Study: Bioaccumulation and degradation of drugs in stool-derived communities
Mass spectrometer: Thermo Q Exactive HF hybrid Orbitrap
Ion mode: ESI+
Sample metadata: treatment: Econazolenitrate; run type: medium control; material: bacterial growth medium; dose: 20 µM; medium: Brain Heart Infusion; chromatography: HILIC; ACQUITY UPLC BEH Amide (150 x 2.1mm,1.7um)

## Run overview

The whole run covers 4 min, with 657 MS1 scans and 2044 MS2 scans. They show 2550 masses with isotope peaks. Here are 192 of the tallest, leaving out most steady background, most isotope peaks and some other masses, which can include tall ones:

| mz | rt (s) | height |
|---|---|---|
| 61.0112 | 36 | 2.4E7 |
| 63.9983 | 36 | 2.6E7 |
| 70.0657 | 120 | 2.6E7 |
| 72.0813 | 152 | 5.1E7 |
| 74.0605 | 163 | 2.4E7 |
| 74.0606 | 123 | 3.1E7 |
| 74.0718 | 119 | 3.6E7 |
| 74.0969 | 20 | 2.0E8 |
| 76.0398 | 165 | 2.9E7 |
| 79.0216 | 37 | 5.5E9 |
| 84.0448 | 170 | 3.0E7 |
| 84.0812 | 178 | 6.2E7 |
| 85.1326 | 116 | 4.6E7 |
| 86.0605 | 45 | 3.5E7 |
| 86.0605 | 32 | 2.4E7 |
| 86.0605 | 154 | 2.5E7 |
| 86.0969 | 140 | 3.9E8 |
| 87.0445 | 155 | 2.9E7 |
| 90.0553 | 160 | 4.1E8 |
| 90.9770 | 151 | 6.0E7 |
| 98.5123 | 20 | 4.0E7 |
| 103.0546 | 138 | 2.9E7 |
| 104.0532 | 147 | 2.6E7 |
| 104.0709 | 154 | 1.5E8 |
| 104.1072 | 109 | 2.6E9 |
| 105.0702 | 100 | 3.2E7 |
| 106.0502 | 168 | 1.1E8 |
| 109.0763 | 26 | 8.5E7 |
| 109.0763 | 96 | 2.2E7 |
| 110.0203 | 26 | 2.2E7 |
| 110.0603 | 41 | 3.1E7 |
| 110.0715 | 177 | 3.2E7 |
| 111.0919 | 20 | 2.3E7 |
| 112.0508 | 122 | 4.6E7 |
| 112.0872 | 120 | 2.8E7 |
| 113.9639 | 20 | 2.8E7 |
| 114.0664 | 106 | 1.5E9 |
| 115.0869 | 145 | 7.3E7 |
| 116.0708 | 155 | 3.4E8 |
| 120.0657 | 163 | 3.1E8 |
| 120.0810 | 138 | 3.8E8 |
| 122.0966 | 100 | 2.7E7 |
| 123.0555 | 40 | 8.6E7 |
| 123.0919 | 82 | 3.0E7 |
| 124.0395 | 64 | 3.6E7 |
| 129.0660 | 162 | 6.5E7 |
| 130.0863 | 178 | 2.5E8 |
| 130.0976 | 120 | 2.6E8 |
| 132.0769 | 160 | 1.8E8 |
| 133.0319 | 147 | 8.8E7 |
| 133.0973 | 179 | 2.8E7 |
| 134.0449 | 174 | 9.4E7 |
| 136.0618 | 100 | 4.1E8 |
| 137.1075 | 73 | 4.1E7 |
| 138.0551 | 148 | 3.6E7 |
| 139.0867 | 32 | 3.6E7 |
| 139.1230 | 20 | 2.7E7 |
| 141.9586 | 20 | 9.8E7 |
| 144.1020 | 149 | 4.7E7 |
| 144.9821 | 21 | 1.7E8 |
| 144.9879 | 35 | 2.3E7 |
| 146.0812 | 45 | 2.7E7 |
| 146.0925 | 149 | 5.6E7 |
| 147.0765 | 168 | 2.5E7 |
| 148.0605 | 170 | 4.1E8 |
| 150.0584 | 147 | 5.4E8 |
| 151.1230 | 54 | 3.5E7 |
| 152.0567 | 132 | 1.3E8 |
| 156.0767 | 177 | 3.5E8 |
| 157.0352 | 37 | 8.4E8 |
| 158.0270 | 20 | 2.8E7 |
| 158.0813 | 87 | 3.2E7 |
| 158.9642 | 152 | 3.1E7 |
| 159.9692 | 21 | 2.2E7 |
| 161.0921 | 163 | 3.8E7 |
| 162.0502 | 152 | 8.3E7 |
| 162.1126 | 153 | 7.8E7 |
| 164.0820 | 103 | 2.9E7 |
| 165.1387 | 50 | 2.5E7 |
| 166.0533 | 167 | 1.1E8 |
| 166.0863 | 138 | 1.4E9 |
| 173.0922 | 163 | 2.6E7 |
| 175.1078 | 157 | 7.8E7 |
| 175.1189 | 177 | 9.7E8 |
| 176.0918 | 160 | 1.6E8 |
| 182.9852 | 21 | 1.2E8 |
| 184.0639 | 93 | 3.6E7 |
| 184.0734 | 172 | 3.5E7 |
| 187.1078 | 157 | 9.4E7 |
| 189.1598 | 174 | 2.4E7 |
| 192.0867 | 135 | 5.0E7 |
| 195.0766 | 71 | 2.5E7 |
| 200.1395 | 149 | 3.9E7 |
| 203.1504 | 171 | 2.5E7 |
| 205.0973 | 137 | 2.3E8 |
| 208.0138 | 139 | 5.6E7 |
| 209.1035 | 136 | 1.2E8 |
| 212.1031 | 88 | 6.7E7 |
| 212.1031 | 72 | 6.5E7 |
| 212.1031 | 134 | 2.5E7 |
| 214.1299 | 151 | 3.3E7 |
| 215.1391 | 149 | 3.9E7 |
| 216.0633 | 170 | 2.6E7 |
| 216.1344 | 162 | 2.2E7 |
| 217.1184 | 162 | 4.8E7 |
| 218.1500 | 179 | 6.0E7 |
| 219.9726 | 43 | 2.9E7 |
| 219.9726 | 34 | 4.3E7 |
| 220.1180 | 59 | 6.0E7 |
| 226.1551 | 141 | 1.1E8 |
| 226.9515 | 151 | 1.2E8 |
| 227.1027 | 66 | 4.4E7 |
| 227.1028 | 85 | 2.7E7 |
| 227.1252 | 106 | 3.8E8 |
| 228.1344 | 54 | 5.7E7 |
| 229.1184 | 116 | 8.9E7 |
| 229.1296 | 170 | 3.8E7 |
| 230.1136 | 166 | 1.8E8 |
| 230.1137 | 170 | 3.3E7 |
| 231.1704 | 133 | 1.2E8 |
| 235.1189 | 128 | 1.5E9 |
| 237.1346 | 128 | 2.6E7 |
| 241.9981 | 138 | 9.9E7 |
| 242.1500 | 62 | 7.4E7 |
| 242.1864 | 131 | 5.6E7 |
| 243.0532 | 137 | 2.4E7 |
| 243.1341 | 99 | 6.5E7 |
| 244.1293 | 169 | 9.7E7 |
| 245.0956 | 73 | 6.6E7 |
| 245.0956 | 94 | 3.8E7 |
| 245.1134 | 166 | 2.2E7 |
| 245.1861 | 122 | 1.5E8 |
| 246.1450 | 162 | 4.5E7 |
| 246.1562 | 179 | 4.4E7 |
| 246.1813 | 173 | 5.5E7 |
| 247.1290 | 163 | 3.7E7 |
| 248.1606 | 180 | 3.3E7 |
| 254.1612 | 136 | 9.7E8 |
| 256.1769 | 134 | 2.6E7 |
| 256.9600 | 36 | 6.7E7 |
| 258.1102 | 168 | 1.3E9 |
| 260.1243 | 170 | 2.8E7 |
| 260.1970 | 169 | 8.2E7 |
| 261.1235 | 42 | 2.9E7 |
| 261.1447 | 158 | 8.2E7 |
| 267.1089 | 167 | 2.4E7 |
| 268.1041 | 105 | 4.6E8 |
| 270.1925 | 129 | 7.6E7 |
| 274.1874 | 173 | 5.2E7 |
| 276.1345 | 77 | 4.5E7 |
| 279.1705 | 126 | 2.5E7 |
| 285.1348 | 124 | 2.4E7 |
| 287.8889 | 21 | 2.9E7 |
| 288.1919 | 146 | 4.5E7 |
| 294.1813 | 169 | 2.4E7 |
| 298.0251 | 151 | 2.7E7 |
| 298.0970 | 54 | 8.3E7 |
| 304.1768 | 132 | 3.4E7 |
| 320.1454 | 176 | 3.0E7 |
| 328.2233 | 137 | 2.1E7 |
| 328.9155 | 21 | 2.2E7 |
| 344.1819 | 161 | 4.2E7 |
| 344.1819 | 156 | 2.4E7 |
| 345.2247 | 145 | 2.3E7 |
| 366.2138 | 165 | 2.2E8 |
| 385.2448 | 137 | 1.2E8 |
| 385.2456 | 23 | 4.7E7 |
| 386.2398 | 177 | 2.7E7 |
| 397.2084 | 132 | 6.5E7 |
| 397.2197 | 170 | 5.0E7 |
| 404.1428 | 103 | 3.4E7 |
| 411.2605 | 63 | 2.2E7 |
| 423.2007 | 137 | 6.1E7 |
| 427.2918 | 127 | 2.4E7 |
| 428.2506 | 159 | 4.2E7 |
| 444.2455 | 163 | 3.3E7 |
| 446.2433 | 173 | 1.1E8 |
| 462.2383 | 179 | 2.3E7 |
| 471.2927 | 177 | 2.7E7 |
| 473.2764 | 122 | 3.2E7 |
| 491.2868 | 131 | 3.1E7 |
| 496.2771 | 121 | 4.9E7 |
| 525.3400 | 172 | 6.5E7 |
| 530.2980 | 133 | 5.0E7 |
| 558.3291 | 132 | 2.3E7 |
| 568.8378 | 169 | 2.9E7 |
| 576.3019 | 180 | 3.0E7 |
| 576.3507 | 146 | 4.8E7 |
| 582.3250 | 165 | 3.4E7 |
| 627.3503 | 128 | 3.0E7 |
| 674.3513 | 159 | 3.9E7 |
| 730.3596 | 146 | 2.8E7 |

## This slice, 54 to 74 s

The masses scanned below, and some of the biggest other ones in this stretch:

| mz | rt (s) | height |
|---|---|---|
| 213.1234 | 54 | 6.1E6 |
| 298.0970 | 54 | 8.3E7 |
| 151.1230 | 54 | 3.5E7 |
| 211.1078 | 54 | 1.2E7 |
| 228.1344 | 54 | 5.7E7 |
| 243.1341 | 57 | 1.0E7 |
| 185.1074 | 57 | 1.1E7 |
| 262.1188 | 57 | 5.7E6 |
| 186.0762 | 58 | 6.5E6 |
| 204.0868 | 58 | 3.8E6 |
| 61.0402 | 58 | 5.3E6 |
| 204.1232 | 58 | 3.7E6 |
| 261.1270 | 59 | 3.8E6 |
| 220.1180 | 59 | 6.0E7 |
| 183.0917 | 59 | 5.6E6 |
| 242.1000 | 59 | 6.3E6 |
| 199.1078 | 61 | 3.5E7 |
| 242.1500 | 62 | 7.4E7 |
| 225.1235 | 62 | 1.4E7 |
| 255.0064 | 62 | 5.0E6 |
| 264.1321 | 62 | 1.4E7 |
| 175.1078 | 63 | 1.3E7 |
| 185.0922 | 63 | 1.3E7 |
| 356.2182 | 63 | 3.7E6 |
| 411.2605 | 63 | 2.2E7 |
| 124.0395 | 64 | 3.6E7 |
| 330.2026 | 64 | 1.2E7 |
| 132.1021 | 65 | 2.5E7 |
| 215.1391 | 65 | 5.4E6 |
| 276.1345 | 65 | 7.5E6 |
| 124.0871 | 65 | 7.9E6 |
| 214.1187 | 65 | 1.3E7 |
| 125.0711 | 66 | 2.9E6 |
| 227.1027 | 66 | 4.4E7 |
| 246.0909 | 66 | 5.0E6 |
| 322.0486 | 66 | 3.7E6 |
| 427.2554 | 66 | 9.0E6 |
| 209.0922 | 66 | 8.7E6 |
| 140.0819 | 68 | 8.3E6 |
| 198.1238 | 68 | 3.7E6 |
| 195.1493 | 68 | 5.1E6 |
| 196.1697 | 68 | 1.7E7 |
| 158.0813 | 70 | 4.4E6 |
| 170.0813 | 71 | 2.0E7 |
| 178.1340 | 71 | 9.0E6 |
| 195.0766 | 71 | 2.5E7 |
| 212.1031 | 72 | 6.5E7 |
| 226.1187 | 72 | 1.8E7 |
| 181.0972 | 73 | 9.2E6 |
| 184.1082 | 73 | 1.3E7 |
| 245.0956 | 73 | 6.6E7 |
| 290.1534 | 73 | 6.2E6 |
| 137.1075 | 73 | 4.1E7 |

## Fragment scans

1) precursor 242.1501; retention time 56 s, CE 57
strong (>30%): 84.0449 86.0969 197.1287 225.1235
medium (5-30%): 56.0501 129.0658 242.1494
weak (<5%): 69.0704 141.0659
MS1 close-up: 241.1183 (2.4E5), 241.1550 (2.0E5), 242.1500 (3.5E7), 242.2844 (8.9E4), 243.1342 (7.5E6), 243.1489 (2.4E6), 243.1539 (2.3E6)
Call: [M+H]+ of C11H19N3O3; a weak lead is CC(C)CC1NC(=O)C(CCC(N)=O)NC1=O or something close to it.
Peaks:
- 56.0501: C3H6N+
- 84.0449: C4H6NO+
- 86.0969: C5H12N+
- 129.0658: C5H9N2O2+
- 197.1287: C10H17N2O2+
- 225.1235: C11H17N2O3+
- 242.1494: C11H20N3O3+ (precursor)

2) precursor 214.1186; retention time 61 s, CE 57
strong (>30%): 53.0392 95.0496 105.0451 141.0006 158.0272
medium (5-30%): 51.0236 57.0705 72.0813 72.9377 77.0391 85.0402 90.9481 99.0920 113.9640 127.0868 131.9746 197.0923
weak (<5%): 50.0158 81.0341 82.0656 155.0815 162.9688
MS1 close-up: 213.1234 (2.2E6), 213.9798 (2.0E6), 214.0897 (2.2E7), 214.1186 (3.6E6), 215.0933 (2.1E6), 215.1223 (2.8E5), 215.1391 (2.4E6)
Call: Ion C9H16N3O3+, likely [M+H]+ of C9H15N3O3; structure open.
Possible structures for C9H15N3O3 [M+H]+ (probability):
- 2-[(2S,5S)-3,6-dioxo-5-propan-2-ylpiperazin-2-yl]acetamide, CC(C)C1NC(=O)C(CC(N)=O)NC1=O (in silico) 0.14
- N-[1-(2,5-dioxoimidazolidin-4-yl)-2-methylpropyl]acetamide, CC(=O)NC(C(C)C)C1NC(=O)NC1=O 0.03
- not listed 0.83
Peaks:
- 51.0236: C4H3+
- 53.0392: C4H5+
- 57.0705: C4H9+
- 72.0813: C4H10N+
- 77.0391: C6H5+
- 82.0656: C5H8N+
- 85.0402: C3H5N2O+
- 95.0496: C6H7O+
- 99.0920: C5H11N2+
- 105.0451: C6H5N2+
- 127.0868: C6H11N2O+
- 197.0923: C9H13N2O3+

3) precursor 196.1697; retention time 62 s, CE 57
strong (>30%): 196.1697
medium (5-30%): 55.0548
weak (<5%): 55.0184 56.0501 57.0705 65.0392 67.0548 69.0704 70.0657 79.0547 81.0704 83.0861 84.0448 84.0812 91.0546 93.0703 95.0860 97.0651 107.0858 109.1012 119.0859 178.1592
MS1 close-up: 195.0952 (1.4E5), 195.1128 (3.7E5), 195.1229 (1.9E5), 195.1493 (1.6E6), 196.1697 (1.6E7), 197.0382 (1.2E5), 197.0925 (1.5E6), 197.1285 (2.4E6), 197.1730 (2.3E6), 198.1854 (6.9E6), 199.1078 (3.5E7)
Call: Ion C12H22NO+, likely [M+H]+ of C12H21NO; structure open.
Possible structures for C12H21NO [M+H]+ (probability):
- 5-[(E)-oct-1-enyl]pyrrolidin-2-one, CCCCCCC=CC1CCC(=O)N1 0.17
- not listed 0.83
Peaks:
- 55.0184: C3H3O+
- 55.0548: C4H7+
- 56.0501: C3H6N+
- 57.0705: C4H9+
- 65.0392: C5H5+
- 67.0548: C5H7+
- 69.0704: C5H9+
- 70.0657: C4H8N+
- 79.0547: C6H7+
- 81.0704: C6H9+
- 83.0861: C6H11+
- 84.0448: C4H6NO+
- 84.0812: C5H10N+
- 91.0546: C7H7+
- 93.0703: C7H9+
- 95.0860: C7H11+
- 97.0651: C6H9O+
- 107.0858: C8H11+
- 109.1012: C8H13+
- 119.0859: C9H11+
- 178.1592: C12H20N+
- 196.1697: C12H22NO+ (precursor)

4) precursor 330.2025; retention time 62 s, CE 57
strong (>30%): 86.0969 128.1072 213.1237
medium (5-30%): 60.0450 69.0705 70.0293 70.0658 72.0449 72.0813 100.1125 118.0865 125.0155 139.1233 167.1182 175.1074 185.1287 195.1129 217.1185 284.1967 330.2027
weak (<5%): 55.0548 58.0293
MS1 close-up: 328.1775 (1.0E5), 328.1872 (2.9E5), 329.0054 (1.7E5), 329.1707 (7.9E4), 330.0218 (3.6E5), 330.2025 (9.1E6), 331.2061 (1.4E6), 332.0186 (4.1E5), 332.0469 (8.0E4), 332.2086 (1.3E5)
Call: Ion C15H28N3O5+, likely [M+H]+ of C15H27N3O5; structure open.
Peaks:
- 55.0548: C4H7+
- 58.0293: C2H4NO+
- 60.0450: C2H6NO+
- 69.0705: C5H9+
- 70.0293: C3H4NO+
- 70.0658: C4H8N+
- 72.0449: C3H6NO+
- 72.0813: C4H10N+
- 86.0969: C5H12N+
- 100.1125: C6H14N+
- 118.0865: C5H12NO2+
- 128.1072: C7H14NO+
- 139.1233: C8H15N2+
- 167.1182: C9H15N2O+
- 175.1074: C7H15N2O3+
- 185.1287: C9H17N2O2+
- 195.1129: C10H15N2O2+
- 213.1237: C10H17N2O3+
- 217.1185: C9H17N2O4+
- 330.2027: C15H28N3O5+ (precursor)

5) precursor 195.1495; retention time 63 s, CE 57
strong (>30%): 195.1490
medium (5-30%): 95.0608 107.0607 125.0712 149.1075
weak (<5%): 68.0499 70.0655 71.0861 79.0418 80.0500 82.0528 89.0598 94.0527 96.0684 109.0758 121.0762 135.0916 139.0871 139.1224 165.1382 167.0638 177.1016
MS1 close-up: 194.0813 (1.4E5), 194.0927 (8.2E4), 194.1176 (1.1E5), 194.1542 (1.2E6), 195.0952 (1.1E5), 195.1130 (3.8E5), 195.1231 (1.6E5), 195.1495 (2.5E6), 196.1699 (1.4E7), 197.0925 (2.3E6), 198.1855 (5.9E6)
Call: Composition C11H19N2O+; not identified further.
Peaks:
- 68.0499: C4H6N+
- 70.0655: C4H8N+
- 71.0861: C5H11+
- 79.0418: C5H5N+•
- 80.0500: C5H6N+
- 95.0608: C5H7N2+
- 107.0607: C6H7N2+
- 109.0758: C6H9N2+
- 121.0762: C7H9N2+
- 125.0712: C6H9N2O+
- 135.0916: C8H11N2+
- 139.0871: C7H11N2O+
- 139.1224: C8H15N2+
- 149.1075: C9H13N2+
- 165.1382: C10H17N2+
- 195.1490: C11H19N2O+ (precursor)

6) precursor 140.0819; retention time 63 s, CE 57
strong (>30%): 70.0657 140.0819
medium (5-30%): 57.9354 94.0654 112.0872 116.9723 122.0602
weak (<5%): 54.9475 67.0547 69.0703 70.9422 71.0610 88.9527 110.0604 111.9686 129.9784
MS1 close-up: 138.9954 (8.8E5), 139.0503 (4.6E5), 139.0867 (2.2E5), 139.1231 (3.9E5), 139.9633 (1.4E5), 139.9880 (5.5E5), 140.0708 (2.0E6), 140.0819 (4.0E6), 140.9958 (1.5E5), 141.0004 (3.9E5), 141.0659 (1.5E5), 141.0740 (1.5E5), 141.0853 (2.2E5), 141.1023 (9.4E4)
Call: Ion C6H10N3O+, likely [M+H]+ of C6H9N3O; structure open.
Possible structures for C6H9N3O [M+H]+ (probability):
- 2-amino-5-ethylidene-1-methylimidazol-4-one, CC=C1C(=O)NC(=N)N1C 0.25
- not listed 0.75
Peaks:
- 67.0547: C5H7+
- 69.0703: C5H9+
- 70.0657: C4H8N+
- 112.0872: C5H10N3+
- 140.0819: C6H10N3O+ (precursor)

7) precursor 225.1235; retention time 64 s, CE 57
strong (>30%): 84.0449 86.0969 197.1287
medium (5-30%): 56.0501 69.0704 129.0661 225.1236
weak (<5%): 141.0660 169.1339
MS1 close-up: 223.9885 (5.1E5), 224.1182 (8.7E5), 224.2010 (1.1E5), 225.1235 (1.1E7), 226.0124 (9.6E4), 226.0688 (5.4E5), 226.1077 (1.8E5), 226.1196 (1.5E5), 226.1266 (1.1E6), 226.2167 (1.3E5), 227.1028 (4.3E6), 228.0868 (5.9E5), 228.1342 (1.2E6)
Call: Comes out with scan 1, and the two masses fit one molecule, C11H19N3O3, as [M+H]+ there and [M+H-NH3]+ here. The ion is then C11H17N2O3+.
Peaks:
- 56.0501: C3H6N+
- 69.0704: C5H9+
- 84.0449: C4H6NO+
- 86.0969: C5H12N+
- 129.0661: C5H9N2O2+
- 197.1287: C10H17N2O2+
- 225.1236: C11H17N2O3+ (precursor)

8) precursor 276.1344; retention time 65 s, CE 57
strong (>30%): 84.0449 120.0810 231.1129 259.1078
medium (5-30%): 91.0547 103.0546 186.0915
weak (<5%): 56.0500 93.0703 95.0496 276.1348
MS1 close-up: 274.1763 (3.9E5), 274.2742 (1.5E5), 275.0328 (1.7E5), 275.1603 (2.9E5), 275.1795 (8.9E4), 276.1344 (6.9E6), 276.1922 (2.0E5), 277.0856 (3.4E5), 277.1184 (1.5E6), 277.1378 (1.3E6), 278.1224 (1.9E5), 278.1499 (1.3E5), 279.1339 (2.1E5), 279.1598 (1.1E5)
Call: Composition C14H18N3O3+; not identified further. Likely class: Carboxylic acids and derivatives.
Peaks:
- 56.0500: C3H6N+
- 84.0449: C4H6NO+
- 91.0547: C7H7+
- 103.0546: C8H7+
- 120.0810: C8H10N+
- 186.0915: C12H12NO+
- 231.1129: C13H15N2O2+
- 259.1078: C14H15N2O3+
- 276.1348: C14H18N3O3+ (precursor)

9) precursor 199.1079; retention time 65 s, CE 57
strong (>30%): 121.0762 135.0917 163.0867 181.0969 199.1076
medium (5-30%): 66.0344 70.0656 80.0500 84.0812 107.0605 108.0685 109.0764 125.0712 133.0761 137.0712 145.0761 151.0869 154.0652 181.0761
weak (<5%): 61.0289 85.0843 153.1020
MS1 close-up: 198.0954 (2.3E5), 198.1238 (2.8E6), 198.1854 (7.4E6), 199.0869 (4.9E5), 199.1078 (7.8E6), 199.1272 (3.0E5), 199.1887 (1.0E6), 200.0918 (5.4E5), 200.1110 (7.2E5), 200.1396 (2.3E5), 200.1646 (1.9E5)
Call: Ion C9H15N2O3+, likely [M+H]+ of C9H14N2O3; structure open.
Possible structures for C9H14N2O3 [M+H]+ (probability):
- 4-(6-methylpyrazin-2-yl)butane-1,2,3-triol, Cc1cncc(CC(O)C(O)CO)n1 0.16
- 2-Methyl-3-(2',3',4'-trihydroxybutyl)pyrazine, Cc1nccnc1CC(O)C(O)CO 0.13
- not listed 0.71
Peaks:
- 61.0289: C2H5O2+
- 66.0344: C4H4N+
- 70.0656: C4H8N+
- 80.0500: C5H6N+
- 84.0812: C5H10N+
- 107.0605: C6H7N2+
- 108.0685: C6H8N2+•
- 109.0764: C6H9N2+
- 121.0762: C7H9N2+
- 125.0712: C6H9N2O+
- 133.0761: C8H9N2+
- 135.0917: C8H11N2+
- 137.0712: C7H9N2O+
- 145.0761: C9H9N2+
- 151.0869: C8H11N2O+
- 153.1020: C8H13N2O+
- 163.0867: C9H11N2O+
- 181.0969: C9H13N2O2+
- 199.1076: C9H15N2O3+ (precursor)

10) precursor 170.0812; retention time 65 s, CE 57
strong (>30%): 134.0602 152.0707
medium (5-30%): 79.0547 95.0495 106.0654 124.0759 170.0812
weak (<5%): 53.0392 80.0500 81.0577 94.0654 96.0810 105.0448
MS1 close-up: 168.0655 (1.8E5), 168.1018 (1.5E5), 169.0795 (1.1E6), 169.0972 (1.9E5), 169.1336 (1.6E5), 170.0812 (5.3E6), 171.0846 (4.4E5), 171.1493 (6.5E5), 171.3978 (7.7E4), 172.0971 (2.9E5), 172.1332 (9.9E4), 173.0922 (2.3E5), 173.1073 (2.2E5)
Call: Level 2: pyridoxine | C8H11NO3 | [M+H]+ | Cc1ncc(CO)c(CO)c1O.
Peaks:
- 79.0547: C6H7+
- 80.0500: C5H6N+
- 94.0654: C6H8N+
- 95.0495: C6H7O+
- 96.0810: C6H10N+
- 106.0654: C7H8N+
- 124.0759: C7H10NO+
- 134.0602: C8H8NO+
- 152.0707: C8H10NO2+
- 170.0812: C8H12NO3+ (precursor)

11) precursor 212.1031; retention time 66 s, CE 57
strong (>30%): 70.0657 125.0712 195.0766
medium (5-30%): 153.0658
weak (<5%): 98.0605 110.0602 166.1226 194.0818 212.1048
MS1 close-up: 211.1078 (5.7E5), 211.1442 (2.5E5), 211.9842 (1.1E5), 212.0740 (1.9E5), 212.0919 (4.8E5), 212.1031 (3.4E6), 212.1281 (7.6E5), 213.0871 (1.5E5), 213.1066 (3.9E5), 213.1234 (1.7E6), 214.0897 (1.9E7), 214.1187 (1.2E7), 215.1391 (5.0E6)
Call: Ion C9H14N3O3+, likely [M+H]+ of C9H13N3O3; structure open.
Possible structures for C9H13N3O3 [M+H]+ (probability):
- NC(=O)CC1NC(=O)C2CCCN2C1=O (in silico) 0.12
- not listed 0.88
Peaks:
- 70.0657: C4H8N+
- 125.0712: C6H9N2O+
- 153.0658: C7H9N2O2+
- 195.0766: C9H11N2O3+
- 212.1048: C9H14N3O3+ (precursor)

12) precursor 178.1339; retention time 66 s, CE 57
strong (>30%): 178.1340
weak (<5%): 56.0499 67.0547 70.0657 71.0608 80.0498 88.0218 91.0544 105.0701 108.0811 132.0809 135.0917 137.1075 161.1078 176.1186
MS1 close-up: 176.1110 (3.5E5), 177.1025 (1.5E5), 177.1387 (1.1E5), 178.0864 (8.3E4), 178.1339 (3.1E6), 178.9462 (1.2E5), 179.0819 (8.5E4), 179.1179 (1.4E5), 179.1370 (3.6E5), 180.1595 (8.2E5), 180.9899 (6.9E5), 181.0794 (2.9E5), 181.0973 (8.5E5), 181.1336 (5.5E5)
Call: Composition C10H16N3+; not identified further.
Peaks:
- 56.0499: C3H6N+
- 67.0547: C5H7+
- 70.0657: C4H8N+
- 71.0608: C3H7N2+
- 80.0498: C5H6N+
- 91.0544: C7H7+
- 105.0701: C8H9+
- 108.0811: C7H10N+
- 132.0809: C9H10N+
- 135.0917: C8H11N2+
- 137.1075: C8H13N2+
- 161.1078: C10H13N2+
- 178.1340: C10H16N3+ (precursor)

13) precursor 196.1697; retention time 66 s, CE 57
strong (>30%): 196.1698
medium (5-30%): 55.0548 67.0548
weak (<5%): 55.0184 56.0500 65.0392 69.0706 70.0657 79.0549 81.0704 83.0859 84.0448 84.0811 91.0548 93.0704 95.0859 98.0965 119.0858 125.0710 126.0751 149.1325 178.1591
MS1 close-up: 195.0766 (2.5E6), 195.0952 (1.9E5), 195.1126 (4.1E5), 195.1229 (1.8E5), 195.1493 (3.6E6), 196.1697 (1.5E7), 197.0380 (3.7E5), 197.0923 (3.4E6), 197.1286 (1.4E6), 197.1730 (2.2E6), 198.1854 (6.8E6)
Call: Ion C12H22NO+, likely [M+H]+ of C12H21NO; structure open.
Possible structures for C12H21NO [M+H]+ (probability):
- 5-[(E)-oct-1-enyl]pyrrolidin-2-one, CCCCCCC=CC1CCC(=O)N1 0.16
- not listed 0.84
Peaks:
- 55.0184: C3H3O+
- 55.0548: C4H7+
- 56.0500: C3H6N+
- 65.0392: C5H5+
- 67.0548: C5H7+
- 69.0706: C5H9+
- 70.0657: C4H8N+
- 79.0549: C6H7+
- 81.0704: C6H9+
- 83.0859: C6H11+
- 84.0448: C4H6NO+
- 84.0811: C5H10N+
- 91.0548: C7H7+
- 93.0704: C7H9+
- 95.0859: C7H11+
- 98.0965: C6H12N+
- 119.0858: C9H11+
- 149.1325: C11H17+
- 178.1591: C12H20N+
- 196.1698: C12H22NO+ (precursor)

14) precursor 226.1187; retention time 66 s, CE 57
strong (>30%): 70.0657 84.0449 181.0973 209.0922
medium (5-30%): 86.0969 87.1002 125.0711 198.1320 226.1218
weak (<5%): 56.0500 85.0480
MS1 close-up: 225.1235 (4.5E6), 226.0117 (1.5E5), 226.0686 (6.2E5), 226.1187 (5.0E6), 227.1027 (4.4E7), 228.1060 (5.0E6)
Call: Ion C10H16N3O3+, likely [M+H]+ of C10H15N3O3; structure open.
Possible structures for C10H15N3O3 [M+H]+ (probability):
- NC(=O)CCC1NC(=O)C2CCCN2C1=O (in silico) 0.20
- NC(=O)C1CCC(=O)N2CCCC2C(=O)N1 0.04
- NC(=O)C1CCCN1C(=O)C1CCC(=O)N1 0.03
- not listed 0.73
Peaks:
- 56.0500: C3H6N+
- 70.0657: C4H8N+
- 84.0449: C4H6NO+
- 86.0969: C5H12N+
- 125.0711: C6H9N2O+
- 181.0973: C9H13N2O2+
- 209.0922: C10H13N2O3+
- 226.1218: C10H16N3O3+ (precursor)

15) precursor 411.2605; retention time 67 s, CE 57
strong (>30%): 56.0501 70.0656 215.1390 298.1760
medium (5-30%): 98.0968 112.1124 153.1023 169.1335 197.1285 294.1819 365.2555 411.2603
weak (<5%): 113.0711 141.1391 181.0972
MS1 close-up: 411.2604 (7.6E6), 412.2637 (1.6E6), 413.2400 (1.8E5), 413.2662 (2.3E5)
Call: Ion C20H35N4O5+, likely [M+H]+ of C20H34N4O5; structure open.
Peaks:
- 56.0501: C3H6N+
- 70.0656: C4H8N+
- 98.0968: C6H12N+
- 112.1124: C7H14N+
- 141.1391: C8H17N2+
- 153.1023: C8H13N2O+
- 169.1335: C9H17N2O+
- 181.0972: C9H13N2O2+
- 197.1285: C10H17N2O2+
- 215.1390: C10H19N2O3+
- 294.1819: C15H24N3O3+
- 365.2555: C19H33N4O3+
- 411.2603: C20H35N4O5+ (precursor)

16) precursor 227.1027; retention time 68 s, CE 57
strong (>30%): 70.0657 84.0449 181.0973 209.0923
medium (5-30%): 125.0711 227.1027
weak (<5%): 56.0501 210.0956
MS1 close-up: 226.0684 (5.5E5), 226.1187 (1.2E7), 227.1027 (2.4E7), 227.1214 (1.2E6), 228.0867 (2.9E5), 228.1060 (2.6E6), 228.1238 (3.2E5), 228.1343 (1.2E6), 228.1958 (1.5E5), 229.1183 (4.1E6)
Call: [M+H]+ of C10H14N2O4; a weak lead is Cyclo(Pro-Glu), O=C(O)CCC1NC(=O)C2CCCN2C1=O or something close to it.
Peaks:
- 70.0657: C4H8N+
- 84.0449: C4H6NO+
- 125.0711: C6H9N2O+
- 181.0973: C9H13N2O2+
- 209.0923: C10H13N2O3+
- 227.1027: C10H15N2O4+ (precursor)

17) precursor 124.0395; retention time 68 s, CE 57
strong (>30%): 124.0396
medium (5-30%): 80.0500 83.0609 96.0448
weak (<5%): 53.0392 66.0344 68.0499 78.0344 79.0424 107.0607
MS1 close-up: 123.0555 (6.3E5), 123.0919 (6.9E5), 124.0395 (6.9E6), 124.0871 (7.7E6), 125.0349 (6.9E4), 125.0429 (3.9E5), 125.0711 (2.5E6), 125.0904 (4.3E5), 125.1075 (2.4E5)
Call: [M+H]+, C6H5NO2, O=C(O)c1cccnc1, nicotinic acid [level 2] Could also be Isonicotinic acid (O=C(O)c1ccncc1).
Peaks:
- 53.0392: C4H5+
- 68.0499: C4H6N+
- 78.0344: C5H4N+
- 80.0500: C5H6N+
- 96.0448: C5H6NO+
- 124.0396: C6H6NO2+ (precursor)

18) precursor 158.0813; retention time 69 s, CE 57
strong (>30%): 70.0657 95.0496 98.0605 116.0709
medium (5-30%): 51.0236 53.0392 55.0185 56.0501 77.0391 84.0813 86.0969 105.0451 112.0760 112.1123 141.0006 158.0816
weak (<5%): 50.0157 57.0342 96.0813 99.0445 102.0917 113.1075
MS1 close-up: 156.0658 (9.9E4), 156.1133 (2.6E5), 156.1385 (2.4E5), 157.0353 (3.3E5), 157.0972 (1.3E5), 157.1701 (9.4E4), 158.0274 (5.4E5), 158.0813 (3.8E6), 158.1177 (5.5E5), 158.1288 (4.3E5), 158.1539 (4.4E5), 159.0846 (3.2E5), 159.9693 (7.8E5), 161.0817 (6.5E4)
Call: Composition C7H12NO3+; not identified further.
Peaks:
- 51.0236: C4H3+
- 53.0392: C4H5+
- 55.0185: C3H3O+
- 56.0501: C3H6N+
- 57.0342: C3H5O+
- 70.0657: C4H8N+
- 77.0391: C6H5+
- 84.0813: C5H10N+
- 86.0969: C5H12N+
- 95.0496: C6H7O+
- 96.0813: C6H10N+
- 98.0605: C5H8NO+
- 99.0445: C5H7O2+
- 102.0917: C5H12NO+
- 112.0760: C6H10NO+
- 116.0709: C5H10NO2+
- 158.0816: C7H12NO3+ (precursor)

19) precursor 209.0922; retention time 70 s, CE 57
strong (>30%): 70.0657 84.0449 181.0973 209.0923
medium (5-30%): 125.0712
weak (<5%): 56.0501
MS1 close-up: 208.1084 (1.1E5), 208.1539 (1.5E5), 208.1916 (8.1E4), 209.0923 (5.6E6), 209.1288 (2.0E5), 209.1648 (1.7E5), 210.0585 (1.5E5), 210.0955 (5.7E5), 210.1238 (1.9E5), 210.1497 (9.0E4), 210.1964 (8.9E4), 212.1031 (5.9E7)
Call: Elutes with scan 16, and the two masses fit one molecule, C10H14N2O4, as [M+H]+ there and [M+H-H2O]+ here. So this ion is probably C10H13N2O3+.
Peaks:
- 70.0657: C4H8N+
- 84.0449: C4H6NO+
- 125.0712: C6H9N2O+
- 181.0973: C9H13N2O2+
- 209.0923: C10H13N2O3+ (precursor)

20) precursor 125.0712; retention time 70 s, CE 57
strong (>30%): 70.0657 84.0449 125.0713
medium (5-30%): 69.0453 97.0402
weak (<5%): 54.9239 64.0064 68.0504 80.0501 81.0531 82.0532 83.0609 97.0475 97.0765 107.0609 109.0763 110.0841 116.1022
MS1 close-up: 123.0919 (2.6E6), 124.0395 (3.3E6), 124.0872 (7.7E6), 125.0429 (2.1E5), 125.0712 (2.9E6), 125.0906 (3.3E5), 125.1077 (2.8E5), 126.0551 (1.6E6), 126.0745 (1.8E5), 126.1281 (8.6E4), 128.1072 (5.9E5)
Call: Composition C6H9N2O+; not identified further.
Peaks:
- 69.0453: C3H5N2+
- 70.0657: C4H8N+
- 80.0501: C5H6N+
- 83.0609: C4H7N2+
- 84.0449: C4H6NO+
- 97.0402: C4H5N2O+
- 107.0609: C6H7N2+
- 125.0713: C6H9N2O+ (precursor)

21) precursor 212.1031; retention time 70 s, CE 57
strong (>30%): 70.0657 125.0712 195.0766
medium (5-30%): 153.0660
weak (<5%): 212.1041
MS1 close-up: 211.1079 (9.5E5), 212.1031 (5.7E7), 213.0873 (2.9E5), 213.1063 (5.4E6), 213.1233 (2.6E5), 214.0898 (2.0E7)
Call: Ion C9H14N3O3+, likely [M+H]+ of C9H13N3O3; structure open.
Possible structures for C9H13N3O3 [M+H]+ (probability):
- NC(=O)CC1NC(=O)C2CCCN2C1=O (in silico) 0.12
- not listed 0.88
Peaks:
- 70.0657: C4H8N+
- 125.0712: C6H9N2O+
- 153.0660: C7H9N2O2+
- 195.0766: C9H11N2O3+
- 212.1041: C9H14N3O3+ (precursor)

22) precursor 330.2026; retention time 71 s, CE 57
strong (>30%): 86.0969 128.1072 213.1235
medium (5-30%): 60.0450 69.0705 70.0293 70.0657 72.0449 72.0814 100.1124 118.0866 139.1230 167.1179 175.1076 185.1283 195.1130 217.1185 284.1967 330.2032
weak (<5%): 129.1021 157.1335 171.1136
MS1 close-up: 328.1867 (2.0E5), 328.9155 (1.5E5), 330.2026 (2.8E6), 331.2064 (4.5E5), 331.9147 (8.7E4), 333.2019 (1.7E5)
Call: Ion C15H28N3O5+, likely [M+H]+ of C15H27N3O5; structure open.
Peaks:
- 60.0450: C2H6NO+
- 69.0705: C5H9+
- 70.0293: C3H4NO+
- 70.0657: C4H8N+
- 72.0449: C3H6NO+
- 72.0814: C4H10N+
- 86.0969: C5H12N+
- 100.1124: C6H14N+
- 118.0866: C5H12NO2+
- 128.1072: C7H14NO+
- 129.1021: C6H13N2O+
- 139.1230: C8H15N2+
- 157.1335: C8H17N2O+
- 167.1179: C9H15N2O+
- 171.1136: C8H15N2O2+
- 175.1076: C7H15N2O3+
- 185.1283: C9H17N2O2+
- 195.1130: C10H15N2O2+
- 213.1235: C10H17N2O3+
- 217.1185: C9H17N2O4+
- 330.2032: C15H28N3O5+ (precursor)

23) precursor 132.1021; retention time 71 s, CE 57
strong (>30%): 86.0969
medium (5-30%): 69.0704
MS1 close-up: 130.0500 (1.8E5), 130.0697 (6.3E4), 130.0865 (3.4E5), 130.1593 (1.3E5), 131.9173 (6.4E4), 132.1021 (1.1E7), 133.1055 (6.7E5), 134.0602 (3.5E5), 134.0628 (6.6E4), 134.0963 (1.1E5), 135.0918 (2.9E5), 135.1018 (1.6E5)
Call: Composition C6H14NO2+; not identified further.
Peaks:
- 69.0704: C5H9+
- 86.0969: C5H12N+

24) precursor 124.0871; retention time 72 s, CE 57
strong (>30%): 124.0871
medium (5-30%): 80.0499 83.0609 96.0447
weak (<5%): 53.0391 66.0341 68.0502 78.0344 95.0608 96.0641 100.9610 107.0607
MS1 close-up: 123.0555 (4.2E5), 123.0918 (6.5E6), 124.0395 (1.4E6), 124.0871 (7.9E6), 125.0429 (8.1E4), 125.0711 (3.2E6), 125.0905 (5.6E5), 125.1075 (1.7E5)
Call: Composition C6H10N3+; not identified further.
Peaks:
- 53.0391: C4H5+
- 66.0341: C4H4N+
- 78.0344: C5H4N+
- 80.0499: C5H6N+
- 83.0609: C4H7N2+
- 95.0608: C5H7N2+
- 107.0607: C6H7N2+
- 124.0871: C6H10N3+ (precursor)

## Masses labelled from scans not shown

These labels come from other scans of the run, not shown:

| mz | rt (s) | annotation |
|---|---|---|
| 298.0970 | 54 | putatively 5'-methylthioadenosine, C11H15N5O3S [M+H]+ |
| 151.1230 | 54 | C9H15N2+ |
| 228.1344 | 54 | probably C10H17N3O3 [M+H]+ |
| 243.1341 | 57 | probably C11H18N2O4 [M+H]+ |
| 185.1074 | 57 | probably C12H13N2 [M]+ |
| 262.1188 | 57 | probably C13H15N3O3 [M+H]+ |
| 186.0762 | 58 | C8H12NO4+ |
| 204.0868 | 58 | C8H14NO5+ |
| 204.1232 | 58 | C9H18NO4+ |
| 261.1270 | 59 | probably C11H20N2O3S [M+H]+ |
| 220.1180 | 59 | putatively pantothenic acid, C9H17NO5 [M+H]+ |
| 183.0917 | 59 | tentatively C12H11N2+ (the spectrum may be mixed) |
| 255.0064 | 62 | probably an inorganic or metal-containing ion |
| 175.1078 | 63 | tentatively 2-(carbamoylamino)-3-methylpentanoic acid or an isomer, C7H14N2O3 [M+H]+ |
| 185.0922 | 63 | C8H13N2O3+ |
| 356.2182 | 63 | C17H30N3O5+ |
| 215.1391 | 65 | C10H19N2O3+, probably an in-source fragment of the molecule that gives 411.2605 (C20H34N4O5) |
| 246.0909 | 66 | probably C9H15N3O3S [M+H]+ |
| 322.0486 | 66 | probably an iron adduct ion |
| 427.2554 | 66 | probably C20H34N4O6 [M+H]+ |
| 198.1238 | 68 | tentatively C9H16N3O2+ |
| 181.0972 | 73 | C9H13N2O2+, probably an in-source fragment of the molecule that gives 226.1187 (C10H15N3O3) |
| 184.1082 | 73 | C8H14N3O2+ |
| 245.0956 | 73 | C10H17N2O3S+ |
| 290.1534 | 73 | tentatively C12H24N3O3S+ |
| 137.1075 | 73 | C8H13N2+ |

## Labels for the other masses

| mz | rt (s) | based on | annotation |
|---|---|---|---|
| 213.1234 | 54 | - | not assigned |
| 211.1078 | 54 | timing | probably [M+H-NH3]+ of the molecule that gives 228.1344 (C10H17N3O3) |
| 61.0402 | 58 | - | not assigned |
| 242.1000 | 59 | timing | probably [M+Na]+ of the molecule that gives 220.1180 (putatively pantothenic acid) |
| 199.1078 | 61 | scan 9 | probably C9H14N2O3 [M+H]+ |
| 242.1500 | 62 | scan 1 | tentatively CC(C)CC1NC(=O)C(CCC(N)=O)NC1=O or an isomer, C11H19N3O3 [M+H]+ |
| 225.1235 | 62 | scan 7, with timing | probably [M+H-NH3]+ of the molecule that gives 242.1500 (tentatively CC(C)CC1NC(=O)C(CCC(N)=O)NC1=O or an isomer) |
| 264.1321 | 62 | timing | probably [M+Na]+ of the molecule that gives 242.1500 (tentatively CC(C)CC1NC(=O)C(CCC(N)=O)NC1=O or an isomer) |
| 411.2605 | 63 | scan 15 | probably C20H34N4O5 [M+H]+ |
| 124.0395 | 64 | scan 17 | putatively nicotinic acid or an isomer, C6H5NO2 [M+H]+ |
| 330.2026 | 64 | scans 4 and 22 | probably C15H27N3O5 [M+H]+ |
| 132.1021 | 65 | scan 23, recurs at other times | C6H14NO2+ (perhaps background, or a peak's tail) |
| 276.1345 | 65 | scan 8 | C14H18N3O3+ |
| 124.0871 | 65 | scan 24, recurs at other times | C6H10N3+ (perhaps background, or a peak's tail) |
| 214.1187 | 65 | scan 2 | probably C9H15N3O3 [M+H]+ |
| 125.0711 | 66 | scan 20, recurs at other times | C6H9N2O+ (perhaps background, or a peak's tail) |
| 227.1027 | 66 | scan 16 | tentatively Cyclo(Pro-Glu) or an isomer, C10H14N2O4 [M+H]+ |
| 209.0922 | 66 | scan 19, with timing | probably [M+H-H2O]+ of the molecule that gives 227.1027 (tentatively Cyclo(Pro-Glu) or an isomer) |
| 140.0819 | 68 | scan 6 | probably C6H9N3O [M+H]+ |
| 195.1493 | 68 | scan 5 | C11H19N2O+ |
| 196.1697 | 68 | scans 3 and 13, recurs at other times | probably C12H21NO [M+H]+ (perhaps background, or a peak's tail) |
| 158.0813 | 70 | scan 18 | C7H12NO3+ |
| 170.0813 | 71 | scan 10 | putatively pyridoxine, C8H11NO3 [M+H]+ |
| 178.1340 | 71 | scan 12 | C10H16N3+ |
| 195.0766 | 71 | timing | probably [M+H-NH3]+ of the molecule that gives 212.1031 (C9H13N3O3) |
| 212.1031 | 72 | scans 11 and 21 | probably C9H13N3O3 [M+H]+ |
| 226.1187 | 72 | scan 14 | probably C10H15N3O3 [M+H]+ |

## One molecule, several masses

- At 54 s, 2 masses probably come from one molecule, C10H17N3O3: 228.1344 [M+H]+ and 211.1078 [M+H-NH3]+.
- At 59 s, 2 masses probably come from one molecule, putatively pantothenic acid (C9H17NO5): 220.1180 [M+H]+ and 242.1000 [M+Na]+.
- At 62 s, 3 masses probably come from one molecule, tentatively CC(C)CC1NC(=O)C(CCC(N)=O)NC1=O or an isomer (C11H19N3O3): 242.1500 [M+H]+, 264.1321 [M+Na]+ and 225.1235 [M+H-NH3]+.
- At 63 s, 2 masses probably come from one molecule, C20H34N4O5: 411.2605 [M+H]+ and 215.1391 fragment.
- At 66 s, 2 masses probably come from one molecule, tentatively Cyclo(Pro-Glu) or an isomer (C10H14N2O4): 227.1027 [M+H]+ and 209.0922 [M+H-H2O]+.
- At 72 s, 2 masses probably come from one molecule, C9H13N3O3: 212.1031 [M+H]+ and 195.0766 [M+H-NH3]+.
- At 72 s, 2 masses probably come from one molecule, C10H15N3O3: 226.1187 [M+H]+ and 181.0972 fragment.